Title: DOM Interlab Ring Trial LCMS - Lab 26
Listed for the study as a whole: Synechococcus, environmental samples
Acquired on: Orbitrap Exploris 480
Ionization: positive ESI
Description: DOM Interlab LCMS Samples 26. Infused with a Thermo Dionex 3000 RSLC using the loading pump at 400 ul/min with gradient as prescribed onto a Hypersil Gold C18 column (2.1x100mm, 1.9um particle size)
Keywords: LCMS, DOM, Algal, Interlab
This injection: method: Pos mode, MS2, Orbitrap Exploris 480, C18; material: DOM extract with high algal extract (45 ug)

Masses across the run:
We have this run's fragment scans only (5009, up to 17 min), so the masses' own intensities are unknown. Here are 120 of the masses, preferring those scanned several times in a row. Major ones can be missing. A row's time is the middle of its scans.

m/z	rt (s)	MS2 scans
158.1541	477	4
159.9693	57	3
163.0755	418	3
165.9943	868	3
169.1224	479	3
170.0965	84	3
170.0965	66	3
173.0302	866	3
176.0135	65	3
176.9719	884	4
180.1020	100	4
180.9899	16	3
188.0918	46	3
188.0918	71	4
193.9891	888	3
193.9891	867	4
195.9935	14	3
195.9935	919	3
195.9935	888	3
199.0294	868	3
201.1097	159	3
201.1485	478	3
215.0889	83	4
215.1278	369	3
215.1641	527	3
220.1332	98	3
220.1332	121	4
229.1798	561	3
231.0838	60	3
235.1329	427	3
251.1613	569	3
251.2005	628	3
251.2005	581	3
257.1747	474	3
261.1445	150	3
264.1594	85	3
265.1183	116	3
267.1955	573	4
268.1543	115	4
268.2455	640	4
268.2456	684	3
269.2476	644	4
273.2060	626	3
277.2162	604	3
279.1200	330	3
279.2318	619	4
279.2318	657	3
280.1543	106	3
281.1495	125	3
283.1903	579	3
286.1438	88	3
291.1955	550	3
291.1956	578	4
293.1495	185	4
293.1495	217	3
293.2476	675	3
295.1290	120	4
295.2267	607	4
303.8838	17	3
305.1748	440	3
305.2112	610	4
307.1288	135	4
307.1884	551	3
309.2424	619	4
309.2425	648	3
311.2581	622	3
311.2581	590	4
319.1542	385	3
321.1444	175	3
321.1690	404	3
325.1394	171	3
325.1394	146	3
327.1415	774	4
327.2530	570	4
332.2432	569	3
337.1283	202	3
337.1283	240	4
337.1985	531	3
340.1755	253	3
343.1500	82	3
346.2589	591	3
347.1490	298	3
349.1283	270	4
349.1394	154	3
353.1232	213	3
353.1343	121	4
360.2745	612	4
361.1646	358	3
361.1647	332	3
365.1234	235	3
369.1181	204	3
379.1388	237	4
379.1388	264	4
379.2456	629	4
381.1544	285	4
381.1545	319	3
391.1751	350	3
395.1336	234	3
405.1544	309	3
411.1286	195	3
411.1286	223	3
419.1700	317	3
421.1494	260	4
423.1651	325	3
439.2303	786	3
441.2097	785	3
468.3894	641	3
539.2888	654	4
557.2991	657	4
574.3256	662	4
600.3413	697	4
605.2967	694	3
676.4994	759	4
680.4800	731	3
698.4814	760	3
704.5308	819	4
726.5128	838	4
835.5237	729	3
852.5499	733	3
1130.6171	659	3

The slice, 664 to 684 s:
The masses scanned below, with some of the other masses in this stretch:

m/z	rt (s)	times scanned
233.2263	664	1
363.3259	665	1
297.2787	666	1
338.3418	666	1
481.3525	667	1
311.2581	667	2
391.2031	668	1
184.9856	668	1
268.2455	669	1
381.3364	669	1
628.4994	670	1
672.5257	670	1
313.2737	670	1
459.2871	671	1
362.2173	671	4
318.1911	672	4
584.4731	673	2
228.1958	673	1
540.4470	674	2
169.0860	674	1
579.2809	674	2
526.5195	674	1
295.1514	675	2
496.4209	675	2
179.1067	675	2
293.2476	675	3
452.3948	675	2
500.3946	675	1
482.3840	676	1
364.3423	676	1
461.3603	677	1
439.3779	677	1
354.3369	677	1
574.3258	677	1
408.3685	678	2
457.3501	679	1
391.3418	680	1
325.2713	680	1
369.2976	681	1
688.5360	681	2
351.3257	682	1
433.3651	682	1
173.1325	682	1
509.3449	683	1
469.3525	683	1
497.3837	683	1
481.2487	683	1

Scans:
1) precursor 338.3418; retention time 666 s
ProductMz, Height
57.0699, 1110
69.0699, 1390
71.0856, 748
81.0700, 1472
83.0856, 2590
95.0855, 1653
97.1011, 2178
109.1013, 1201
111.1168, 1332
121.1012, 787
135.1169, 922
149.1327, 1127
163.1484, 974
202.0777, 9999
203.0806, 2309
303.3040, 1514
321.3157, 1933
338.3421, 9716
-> The ion is C22H44NO+.
Assigned peaks:
- 57.0699 C4H9+
- 69.0699 C5H9+
- 71.0856 C5H11+
- 81.0700 C6H9+
- 83.0856 C6H11+
- 95.0855 C7H11+
- 97.1011 C7H13+
- 109.1013 C8H13+
- 111.1168 C8H15+
- 135.1169 C10H15+
- 149.1327 C11H17+
- 163.1484 C12H19+
- 303.3040 C22H39+ (H2O + NH3 lost)
- 321.3157 C22H41O+ (NH3 lost)
- 338.3421 precursor

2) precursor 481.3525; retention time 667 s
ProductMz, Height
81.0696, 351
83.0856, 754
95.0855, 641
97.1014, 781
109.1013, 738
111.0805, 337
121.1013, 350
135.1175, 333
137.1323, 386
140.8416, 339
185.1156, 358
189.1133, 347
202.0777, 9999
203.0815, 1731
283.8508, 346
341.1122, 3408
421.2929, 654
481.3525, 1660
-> Low-mass fragments fit 109.1013 C8H13+, 97.1014 C7H13+, 95.0855 C7H11+, 83.0856 C6H11+. Formula: undetermined. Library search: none.

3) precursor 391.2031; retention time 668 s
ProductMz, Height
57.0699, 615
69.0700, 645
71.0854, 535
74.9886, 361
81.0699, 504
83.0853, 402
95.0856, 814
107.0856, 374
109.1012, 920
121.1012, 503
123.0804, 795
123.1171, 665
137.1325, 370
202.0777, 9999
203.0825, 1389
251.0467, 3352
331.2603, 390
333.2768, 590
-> Low-mass fragments fit 123.1171 C9H15+, 109.1012 C8H13+, 95.0856 C7H11+, 81.0699 C6H9+, 71.0854 C5H11+, 69.0700 C5H9+, 57.0699 C4H9+. Ranked ion formulas (unconfirmed): C21H28FN2O4+, score 0.27. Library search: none.

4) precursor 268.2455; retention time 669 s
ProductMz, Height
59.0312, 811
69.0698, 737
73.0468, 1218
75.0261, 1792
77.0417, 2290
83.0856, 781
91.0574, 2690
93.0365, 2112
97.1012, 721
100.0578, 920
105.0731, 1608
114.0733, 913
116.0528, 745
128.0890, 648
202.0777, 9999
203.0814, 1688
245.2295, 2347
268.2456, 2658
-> Formula: undetermined. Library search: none.

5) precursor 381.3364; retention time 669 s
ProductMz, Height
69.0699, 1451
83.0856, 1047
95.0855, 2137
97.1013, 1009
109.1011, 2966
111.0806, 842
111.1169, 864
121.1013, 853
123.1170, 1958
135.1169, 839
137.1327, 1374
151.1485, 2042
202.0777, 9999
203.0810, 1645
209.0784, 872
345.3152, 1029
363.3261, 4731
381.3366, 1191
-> The ion is C24H45O3+.
Assigned peaks:
- 69.0699 C5H9+
- 83.0856 C6H11+
- 95.0855 C7H11+
- 97.1013 C7H13+
- 109.1011 C8H13+
- 111.0806 C7H11O+
- 111.1169 C8H15+
- 123.1170 C9H15+
- 135.1169 C10H15+
- 137.1327 C10H17+
- 151.1485 C11H19+
- 345.3152 C24H41O+ (2 H2O lost)
- 363.3261 C24H43O2+ (H2O lost)
- 381.3366 precursor

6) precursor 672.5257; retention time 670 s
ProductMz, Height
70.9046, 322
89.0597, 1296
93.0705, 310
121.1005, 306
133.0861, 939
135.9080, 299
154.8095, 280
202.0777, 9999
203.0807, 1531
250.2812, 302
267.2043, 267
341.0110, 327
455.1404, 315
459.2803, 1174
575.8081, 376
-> Low-mass fragments fit 133.0861 C6H13O3+, 89.0597 C4H9O2+. Formula: undetermined. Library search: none.

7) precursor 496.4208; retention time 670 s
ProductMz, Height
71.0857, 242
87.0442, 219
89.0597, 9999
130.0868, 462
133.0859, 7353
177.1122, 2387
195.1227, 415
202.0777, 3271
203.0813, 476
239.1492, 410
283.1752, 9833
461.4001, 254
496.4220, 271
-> Likely formula C26H54O7 ([M+NH4]+, ion C26H58NO7+). Class: Organooxygen compounds.
Assigned peaks:
- 195.1227 C8H19O5+
- 239.1492 C10H23O6+
- 283.1752 C12H27O7+
- 496.4220 precursor

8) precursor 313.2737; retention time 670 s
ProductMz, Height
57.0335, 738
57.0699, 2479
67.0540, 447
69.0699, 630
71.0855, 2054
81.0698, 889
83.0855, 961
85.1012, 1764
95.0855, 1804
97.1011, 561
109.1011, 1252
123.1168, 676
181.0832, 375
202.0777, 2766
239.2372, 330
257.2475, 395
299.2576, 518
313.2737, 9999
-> The ion is C19H37O3+.
Assigned peaks:
- 57.0335 C3H5O+
- 57.0699 C4H9+
- 67.0540 C5H7+
- 69.0699 C5H9+
- 71.0855 C5H11+
- 81.0698 C6H9+
- 83.0855 C6H11+
- 85.1012 C6H13+
- 95.0855 C7H11+
- 97.1011 C7H13+
- 109.1011 C8H13+
- 123.1168 C9H15+ (C10H22O3 lost)
- 239.2372 C16H31O+ (C3H6O2 lost)
- 257.2475 C16H33O2+ (C3H4O lost)
- 299.2576 C18H35O3+ (CH2 lost)
- 313.2737 precursor

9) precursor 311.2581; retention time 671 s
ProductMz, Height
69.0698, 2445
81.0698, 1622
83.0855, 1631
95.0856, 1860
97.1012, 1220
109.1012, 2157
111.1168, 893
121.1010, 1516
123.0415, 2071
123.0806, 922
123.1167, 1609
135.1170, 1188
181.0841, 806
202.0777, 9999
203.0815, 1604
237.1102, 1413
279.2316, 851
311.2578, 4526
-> The ion is C19H35O3+.
Assigned peaks:
- 69.0698 C5H9+
- 81.0698 C6H9+
- 83.0855 C6H11+
- 95.0856 C7H11+
- 97.1012 C7H13+
- 109.1012 C8H13+
- 111.1168 C8H15+
- 123.1167 C9H15+ (C10H20O3 lost)
- 135.1170 C10H15+ (C9H20O3 lost)
- 279.2316 C18H31O2+ (CH4O lost)
- 311.2578 precursor

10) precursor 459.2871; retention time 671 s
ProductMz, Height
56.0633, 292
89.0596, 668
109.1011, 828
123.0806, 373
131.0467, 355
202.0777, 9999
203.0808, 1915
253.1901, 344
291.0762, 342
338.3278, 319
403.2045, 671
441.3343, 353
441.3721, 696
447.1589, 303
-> Low-mass fragments fit 109.1011 C8H13+, 89.0596 C4H9O2+. Formula: undetermined. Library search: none.

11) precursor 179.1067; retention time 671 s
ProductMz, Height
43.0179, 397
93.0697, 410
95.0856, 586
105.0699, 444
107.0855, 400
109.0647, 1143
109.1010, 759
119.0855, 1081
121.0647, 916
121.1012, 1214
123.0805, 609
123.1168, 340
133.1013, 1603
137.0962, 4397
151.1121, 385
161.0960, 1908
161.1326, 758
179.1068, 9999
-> The ion is C11H15O2+.
Assigned peaks:
- 43.0179 C2H3O+ (C9H12O lost)
- 93.0697 C7H9+ (C4H6O2 lost)
- 95.0856 C7H11+ (C4H4O2 lost)
- 105.0699 C8H9+ (C3H6O2 lost)
- 107.0855 C8H11+ (C3H4O2 lost)
- 109.0647 C7H9O+ (C4H6O lost)
- 109.1010 C8H13+ (C3H2O2 lost)
- 119.0855 C9H11+ (C2H4O2 lost)
- 121.0647 C8H9O+ (C3H6O lost)
- 123.1168 C9H15+ (C2O2 lost)
- 133.1013 C10H13+ (CH2O2 lost)
- 137.0962 C9H13O+ (C2H2O lost)
- 151.1121 C10H15O+ (CO lost)
- 161.0960 C11H13O+ (H2O lost)
- 179.1068 precursor

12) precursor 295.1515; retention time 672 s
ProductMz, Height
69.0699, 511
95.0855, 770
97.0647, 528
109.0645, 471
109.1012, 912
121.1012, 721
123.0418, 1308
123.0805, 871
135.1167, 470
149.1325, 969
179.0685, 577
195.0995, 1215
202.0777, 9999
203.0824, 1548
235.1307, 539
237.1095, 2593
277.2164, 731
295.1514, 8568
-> Likely magnesium adduct ion: MgC16H24O2Na+.

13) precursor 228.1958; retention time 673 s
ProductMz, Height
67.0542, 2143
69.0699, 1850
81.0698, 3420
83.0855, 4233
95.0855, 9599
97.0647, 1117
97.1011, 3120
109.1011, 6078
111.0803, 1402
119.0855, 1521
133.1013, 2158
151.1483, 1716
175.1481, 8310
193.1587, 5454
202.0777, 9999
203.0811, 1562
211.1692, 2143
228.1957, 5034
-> The ion is C13H26NO2+.
Assigned peaks:
- 67.0542 C5H7+ (C8H19NO2 lost)
- 69.0699 C5H9+ (C8H17NO2 lost)
- 81.0698 C6H9+ (C7H17NO2 lost)
- 83.0855 C6H11+ (C7H15NO2 lost)
- 95.0855 C7H11+ (C6H15NO2 lost)
- 97.0647 C6H9O+ (C7H17NO lost)
- 97.1011 C7H13+ (C6H13NO2 lost)
- 109.1011 C8H13+ (C5H13NO2 lost)
- 111.0803 C7H11O+ (C6H15NO lost)
- 119.0855 C9H11+
- 133.1013 C10H13+
- 151.1483 C11H19+ (C2H7NO2 lost)
- 175.1481 C13H19+ (2 H2O + NH3 lost)
- 193.1587 C13H21O+ (H2O + NH3 lost)
- 211.1692 C13H23O2+ (NH3 lost)
- 228.1957 precursor

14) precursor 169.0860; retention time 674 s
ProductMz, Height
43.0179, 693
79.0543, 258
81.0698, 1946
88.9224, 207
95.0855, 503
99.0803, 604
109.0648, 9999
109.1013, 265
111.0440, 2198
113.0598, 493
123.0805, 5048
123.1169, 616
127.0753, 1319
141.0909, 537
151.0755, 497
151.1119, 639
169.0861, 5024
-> Likely formula C9H12O3 ([M+H]+, ion C9H13O3+).
Chance of each structure for C9H12O3 [M+H]+:
- 3-methyl-2-(3-oxobutyl)-2H-furan-5-one, CC(=O)CCC1OC(=O)C=C1C 0.27
- 3,5-dimethyl-5-(2-oxopropyl)furan-2-one, CC(=O)CC1(C)C=C(C)C(=O)O1 0.14
- CC(=O)CCC1=C(C)COC1=O (in silico) 0.05
- other 0.54
Assigned peaks:
- 43.0179 C2H3O+ (C7H10O2 lost)
- 81.0698 C6H9+ (C3H4O3 lost)
- 95.0855 C7H11+ (C2H2O3 lost)
- 99.0803 C6H11O+ (C3H2O2 lost)
- 109.0648 C7H9O+ (C2H4O2 lost)
- 111.0440 C6H7O2+ (C3H6O lost)
- 113.0598 C6H9O2+ (C3H4O lost)
- 127.0753 C7H11O2+ (C2H2O lost)
- 141.0909 C8H13O2+ (CO lost)
- 151.0755 C9H11O2+ (H2O lost)
- 169.0861 precursor

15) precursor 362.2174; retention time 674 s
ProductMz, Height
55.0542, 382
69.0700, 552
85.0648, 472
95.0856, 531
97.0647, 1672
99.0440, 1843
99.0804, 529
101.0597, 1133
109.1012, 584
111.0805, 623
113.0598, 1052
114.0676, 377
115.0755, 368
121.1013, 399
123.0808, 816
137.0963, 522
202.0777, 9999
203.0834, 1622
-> Tentative composition C17H32NO7+. This ion alone may not settle the call. Some main peaks are unassigned, so the spectrum may be mixed.

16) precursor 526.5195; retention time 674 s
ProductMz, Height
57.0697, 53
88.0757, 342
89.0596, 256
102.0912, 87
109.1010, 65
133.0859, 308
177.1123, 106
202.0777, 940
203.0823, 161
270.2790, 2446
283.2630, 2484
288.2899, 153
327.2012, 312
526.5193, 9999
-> Tentative composition C33H68NO3+.
Assigned peaks:
- 88.0757 C4H10NO+
- 270.2790 C17H36NO+
- 283.2630 C18H35O2+
- 288.2899 C17H38NO2+
- 526.5193 precursor

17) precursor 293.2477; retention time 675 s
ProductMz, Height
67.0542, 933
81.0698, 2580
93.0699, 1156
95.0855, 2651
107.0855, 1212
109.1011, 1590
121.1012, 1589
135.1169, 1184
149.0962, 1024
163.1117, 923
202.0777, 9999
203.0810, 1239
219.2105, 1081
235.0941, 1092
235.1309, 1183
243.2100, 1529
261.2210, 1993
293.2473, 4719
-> Likely formula C19H32O2 ([M+H]+, ion C19H33O2+).
Assigned peaks:
- 67.0542 C5H7+
- 81.0698 C6H9+
- 93.0699 C7H9+
- 95.0855 C7H11+ (C12H22O2 lost)
- 107.0855 C8H11+ (C11H22O2 lost)
- 109.1011 C8H13+ (C11H20O2 lost)
- 135.1169 C10H15+ (C9H18O2 lost)
- 149.0962 C10H13O+ (C9H20O lost)
- 163.1117 C11H15O+ (C8H18O lost)
- 219.2105 C16H27+ (C3H6O2 lost)
- 243.2100 C18H27+
- 261.2210 C18H29O+ (CH4O lost)
- 293.2473 precursor

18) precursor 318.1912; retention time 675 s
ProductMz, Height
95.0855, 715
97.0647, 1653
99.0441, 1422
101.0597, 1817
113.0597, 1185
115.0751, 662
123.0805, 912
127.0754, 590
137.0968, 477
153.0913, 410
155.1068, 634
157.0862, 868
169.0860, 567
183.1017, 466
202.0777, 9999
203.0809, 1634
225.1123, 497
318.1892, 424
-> Tentative composition C15H28NO6+. The call may need more than this one scan. Some main peaks are unassigned, so the spectrum may be mixed.

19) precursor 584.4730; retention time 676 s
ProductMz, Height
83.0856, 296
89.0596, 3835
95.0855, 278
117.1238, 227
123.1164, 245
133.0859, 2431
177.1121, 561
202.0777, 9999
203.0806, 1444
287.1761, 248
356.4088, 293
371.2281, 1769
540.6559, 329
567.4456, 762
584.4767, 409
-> Likely formula C30H62O9 ([M+NH4]+, ion C30H66NO9+).

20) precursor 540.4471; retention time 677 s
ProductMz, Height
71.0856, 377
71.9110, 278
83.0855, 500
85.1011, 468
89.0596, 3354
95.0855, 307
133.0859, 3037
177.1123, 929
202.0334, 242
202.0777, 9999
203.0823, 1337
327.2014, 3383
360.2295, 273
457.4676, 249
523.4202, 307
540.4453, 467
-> Likely formula C28H58O8 ([M+NH4]+, ion C28H62NO8+).

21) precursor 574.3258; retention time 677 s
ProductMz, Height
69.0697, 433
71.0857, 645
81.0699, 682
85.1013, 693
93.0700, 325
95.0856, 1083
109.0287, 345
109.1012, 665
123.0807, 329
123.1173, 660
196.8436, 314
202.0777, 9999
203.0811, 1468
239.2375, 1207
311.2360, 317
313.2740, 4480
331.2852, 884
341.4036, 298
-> A weak lead: SQMG 16:0, C25H48O11S, [M+NH4]+.
Assigned peaks:
- 69.0697 C5H9+
- 71.0857 C5H11+
- 81.0699 C6H9+
- 85.1013 C6H13+
- 95.0856 C7H11+
- 109.1012 C8H13+
- 123.1173 C9H15+
- 239.2375 C16H31O+
- 313.2740 C19H37O3+
- 331.2852 C19H39O4+

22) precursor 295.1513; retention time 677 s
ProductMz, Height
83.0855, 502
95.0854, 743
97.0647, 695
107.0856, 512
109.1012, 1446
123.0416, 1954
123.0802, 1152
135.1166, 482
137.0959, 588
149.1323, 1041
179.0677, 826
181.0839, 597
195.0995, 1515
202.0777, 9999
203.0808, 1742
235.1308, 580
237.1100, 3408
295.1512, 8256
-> Likely magnesium adduct ion: MgC16H24O2Na+.

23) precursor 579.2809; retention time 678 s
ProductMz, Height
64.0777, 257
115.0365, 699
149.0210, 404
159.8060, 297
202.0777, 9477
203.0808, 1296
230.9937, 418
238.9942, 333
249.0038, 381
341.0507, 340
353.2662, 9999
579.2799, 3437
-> Appears at about the same time as scan 21, and the two masses fit one molecule, C25H48O11S, as [M+NH4]+ there and [M+Na]+ here. A weak lead: SQMG 16:0, C25H48O11S, [M+Na]+.
Assigned peaks:
- 115.0365 C3H8NaO3+
- 230.9937 C6H8NaO6S+
- 353.2662 C19H38NaO4+
- 579.2799 precursor

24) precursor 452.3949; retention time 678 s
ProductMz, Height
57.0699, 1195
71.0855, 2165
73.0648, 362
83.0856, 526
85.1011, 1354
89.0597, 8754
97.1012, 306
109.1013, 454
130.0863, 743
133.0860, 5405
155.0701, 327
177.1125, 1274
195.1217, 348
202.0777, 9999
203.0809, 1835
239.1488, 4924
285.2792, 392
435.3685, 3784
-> Likely formula C24H50O6 ([M+NH4]+, ion C24H54NO6+).
Chance of each structure for C24H50O6 [M+NH4]+:
- CCCCCCCCCCCCCCOCCOCCOCCOCCOCCO 0.38
- other 0.62
Assigned peaks:
- 57.0699 C4H9+
- 71.0855 C5H11+
- 83.0856 C6H11+
- 85.1011 C6H13+
- 109.1013 C8H13+
- 239.1488 C10H23O6+
- 435.3685 C24H51O6+ (NH3 lost)

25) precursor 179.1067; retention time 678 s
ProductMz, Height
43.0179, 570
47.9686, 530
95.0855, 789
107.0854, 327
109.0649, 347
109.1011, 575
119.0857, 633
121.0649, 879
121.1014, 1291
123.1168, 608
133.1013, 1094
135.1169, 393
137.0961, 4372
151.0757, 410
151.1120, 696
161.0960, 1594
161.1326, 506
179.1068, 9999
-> The ion is C11H15O2+.
Assigned peaks:
- 43.0179 C2H3O+ (C9H12O lost)
- 95.0855 C7H11+ (C4H4O2 lost)
- 107.0854 C8H11+ (C3H4O2 lost)
- 109.0649 C7H9O+ (C4H6O lost)
- 109.1011 C8H13+ (C3H2O2 lost)
- 119.0857 C9H11+ (C2H4O2 lost)
- 121.0649 C8H9O+ (C3H6O lost)
- 123.1168 C9H15+ (C2O2 lost)
- 133.1013 C10H13+ (CH2O2 lost)
- 135.1169 C10H15+ (CO2 lost)
- 137.0961 C9H13O+ (C2H2O lost)
- 151.0757 C9H11O2+ (C2H4 lost)
- 151.1120 C10H15O+ (CO lost)
- 161.0960 C11H13O+ (H2O lost)
- 179.1068 precursor

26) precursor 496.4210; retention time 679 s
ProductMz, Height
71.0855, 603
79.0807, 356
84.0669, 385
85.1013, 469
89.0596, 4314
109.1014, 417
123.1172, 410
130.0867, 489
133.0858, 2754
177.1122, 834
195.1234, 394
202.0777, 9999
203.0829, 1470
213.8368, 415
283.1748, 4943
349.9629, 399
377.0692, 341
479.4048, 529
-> Likely formula C26H54O7 ([M+NH4]+, ion C26H58NO7+).
Chance of each structure for C26H54O7 [M+NH4]+:
- 3,6,9,12,15,18-Hexaoxadotriacontan-1-ol, CCCCCCCCCCCCCCOCCOCCOCCOCCOCCOCCO 0.48
- other 0.52
Assigned peaks:
- 71.0855 C5H11+
- 85.1013 C6H13+
- 109.1014 C8H13+
- 123.1172 C9H15+
- 283.1748 C12H27O7+

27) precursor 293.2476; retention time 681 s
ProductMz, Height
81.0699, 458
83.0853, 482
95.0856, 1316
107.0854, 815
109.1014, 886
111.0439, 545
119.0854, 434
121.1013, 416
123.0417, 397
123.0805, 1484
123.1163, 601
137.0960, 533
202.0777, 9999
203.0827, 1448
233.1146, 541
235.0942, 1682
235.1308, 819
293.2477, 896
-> Tentative composition C19H33O2+.

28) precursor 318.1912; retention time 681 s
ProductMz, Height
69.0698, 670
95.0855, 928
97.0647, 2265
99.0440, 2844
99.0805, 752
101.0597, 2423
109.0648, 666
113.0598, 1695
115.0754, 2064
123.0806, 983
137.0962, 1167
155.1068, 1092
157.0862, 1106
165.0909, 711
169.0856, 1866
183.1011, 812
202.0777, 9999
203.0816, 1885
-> Tentative composition C15H28NO6+. The call may need more than this one scan.
Assigned peaks:
- 69.0698 C5H9+
- 95.0855 C7H11+
- 97.0647 C6H9O+
- 99.0440 C5H7O2+
- 99.0805 C6H11O+
- 101.0597 C5H9O2+
- 109.0648 C7H9O+
- 113.0598 C6H9O2+
- 115.0754 C6H11O2+
- 137.0962 C9H13O+ (C6H15NO5 lost)
- 155.1068 C9H15O2+ (C6H13NO4 lost)
- 157.0862 C8H13O3+ (C7H15NO3 lost)
- 165.0909 C10H13O2+
- 169.0856 C9H13O3+ (C6H15NO3 lost)
- 183.1011 C10H15O3+ (C5H13NO3 lost)

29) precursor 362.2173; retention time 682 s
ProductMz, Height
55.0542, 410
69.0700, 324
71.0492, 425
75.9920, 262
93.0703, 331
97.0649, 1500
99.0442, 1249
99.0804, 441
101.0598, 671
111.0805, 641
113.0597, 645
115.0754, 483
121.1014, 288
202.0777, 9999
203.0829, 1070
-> Tentative composition C17H32NO7+. This ion alone may not settle the call. Some main peaks are unassigned, so the spectrum may be mixed.

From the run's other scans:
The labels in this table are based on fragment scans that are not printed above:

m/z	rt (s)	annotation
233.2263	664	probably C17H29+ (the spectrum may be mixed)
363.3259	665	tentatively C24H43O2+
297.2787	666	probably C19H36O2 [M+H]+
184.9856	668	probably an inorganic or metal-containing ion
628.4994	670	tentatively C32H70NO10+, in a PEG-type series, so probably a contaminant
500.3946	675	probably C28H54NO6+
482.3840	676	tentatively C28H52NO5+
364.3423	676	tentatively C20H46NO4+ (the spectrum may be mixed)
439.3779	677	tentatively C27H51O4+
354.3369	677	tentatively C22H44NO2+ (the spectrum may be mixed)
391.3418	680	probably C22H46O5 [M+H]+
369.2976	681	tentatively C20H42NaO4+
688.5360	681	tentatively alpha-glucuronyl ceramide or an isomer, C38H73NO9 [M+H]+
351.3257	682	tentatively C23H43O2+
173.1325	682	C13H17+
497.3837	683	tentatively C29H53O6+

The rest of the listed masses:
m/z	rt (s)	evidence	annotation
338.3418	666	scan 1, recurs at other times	C22H44NO+ (perhaps background, or a peak's tail)
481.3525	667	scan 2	unassigned
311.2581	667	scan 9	C19H35O3+
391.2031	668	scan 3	unassigned
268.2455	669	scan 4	unassigned
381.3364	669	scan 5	C24H45O3+
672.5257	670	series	likely a PEG-type polymer or detergent, one of a series with steps of C2H4O
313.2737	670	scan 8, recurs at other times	C19H37O3+ (perhaps background, or a peak's tail)
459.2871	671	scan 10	unassigned
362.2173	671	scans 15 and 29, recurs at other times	tentatively C17H32NO7+ (the spectrum may be mixed) (perhaps background, or a peak's tail)
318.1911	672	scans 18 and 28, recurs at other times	tentatively C15H28NO6+ (the spectrum may be mixed) (perhaps background, or a peak's tail)
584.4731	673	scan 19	probably C30H62O9 [M+NH4]+, in a PEG-type series, so probably a contaminant
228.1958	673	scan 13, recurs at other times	C13H26NO2+ (perhaps background, or a peak's tail)
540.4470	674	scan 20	probably C28H58O8 [M+NH4]+, in a PEG-type series, so probably a contaminant
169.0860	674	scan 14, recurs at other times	probably C9H12O3 [M+H]+ (perhaps background, or a peak's tail)
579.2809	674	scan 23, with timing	probably [M+Na]+ of the molecule that gives 574.3258 (tentatively SQMG 16:0)
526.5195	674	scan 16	tentatively C33H68NO3+
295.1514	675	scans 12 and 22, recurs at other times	probably a magnesium adduct ion (perhaps background, or a peak's tail)
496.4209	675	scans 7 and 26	probably C26H54O7 [M+NH4]+, in a PEG-type series, so probably a contaminant
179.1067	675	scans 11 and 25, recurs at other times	C11H15O2+ (perhaps background, or a peak's tail)
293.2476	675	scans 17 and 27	probably C19H32O2 [M+H]+
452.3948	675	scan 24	probably C24H50O6 [M+NH4]+, in a PEG-type series, so probably a contaminant
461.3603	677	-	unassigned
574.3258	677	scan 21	tentatively SQMG 16:0, C25H48O11S [M+NH4]+
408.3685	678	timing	probably [M+NH4]+ of the molecule that gives 391.3418 (C22H46O5)
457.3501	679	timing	probably [M+Na]+ of the molecule that gives 452.3948 (C24H50O6), in a PEG-type series, so probably a contaminant
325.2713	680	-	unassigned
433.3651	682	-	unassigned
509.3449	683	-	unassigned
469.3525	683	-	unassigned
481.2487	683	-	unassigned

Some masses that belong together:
- At 675 s, 2 masses probably come from one molecule, C24H50O6, in a PEG-type series, so probably a contaminant: 452.3948 [M+NH4]+ and 457.3501 [M+Na]+.
- At 677 s, 2 masses probably come from one molecule, tentatively SQMG 16:0 (C25H48O11S): 574.3258 [M+NH4]+ and 579.2809 [M+Na]+.
- At 680 s, 2 masses probably come from one molecule, C22H46O5: 391.3418 [M+H]+ and 408.3685 [M+NH4]+.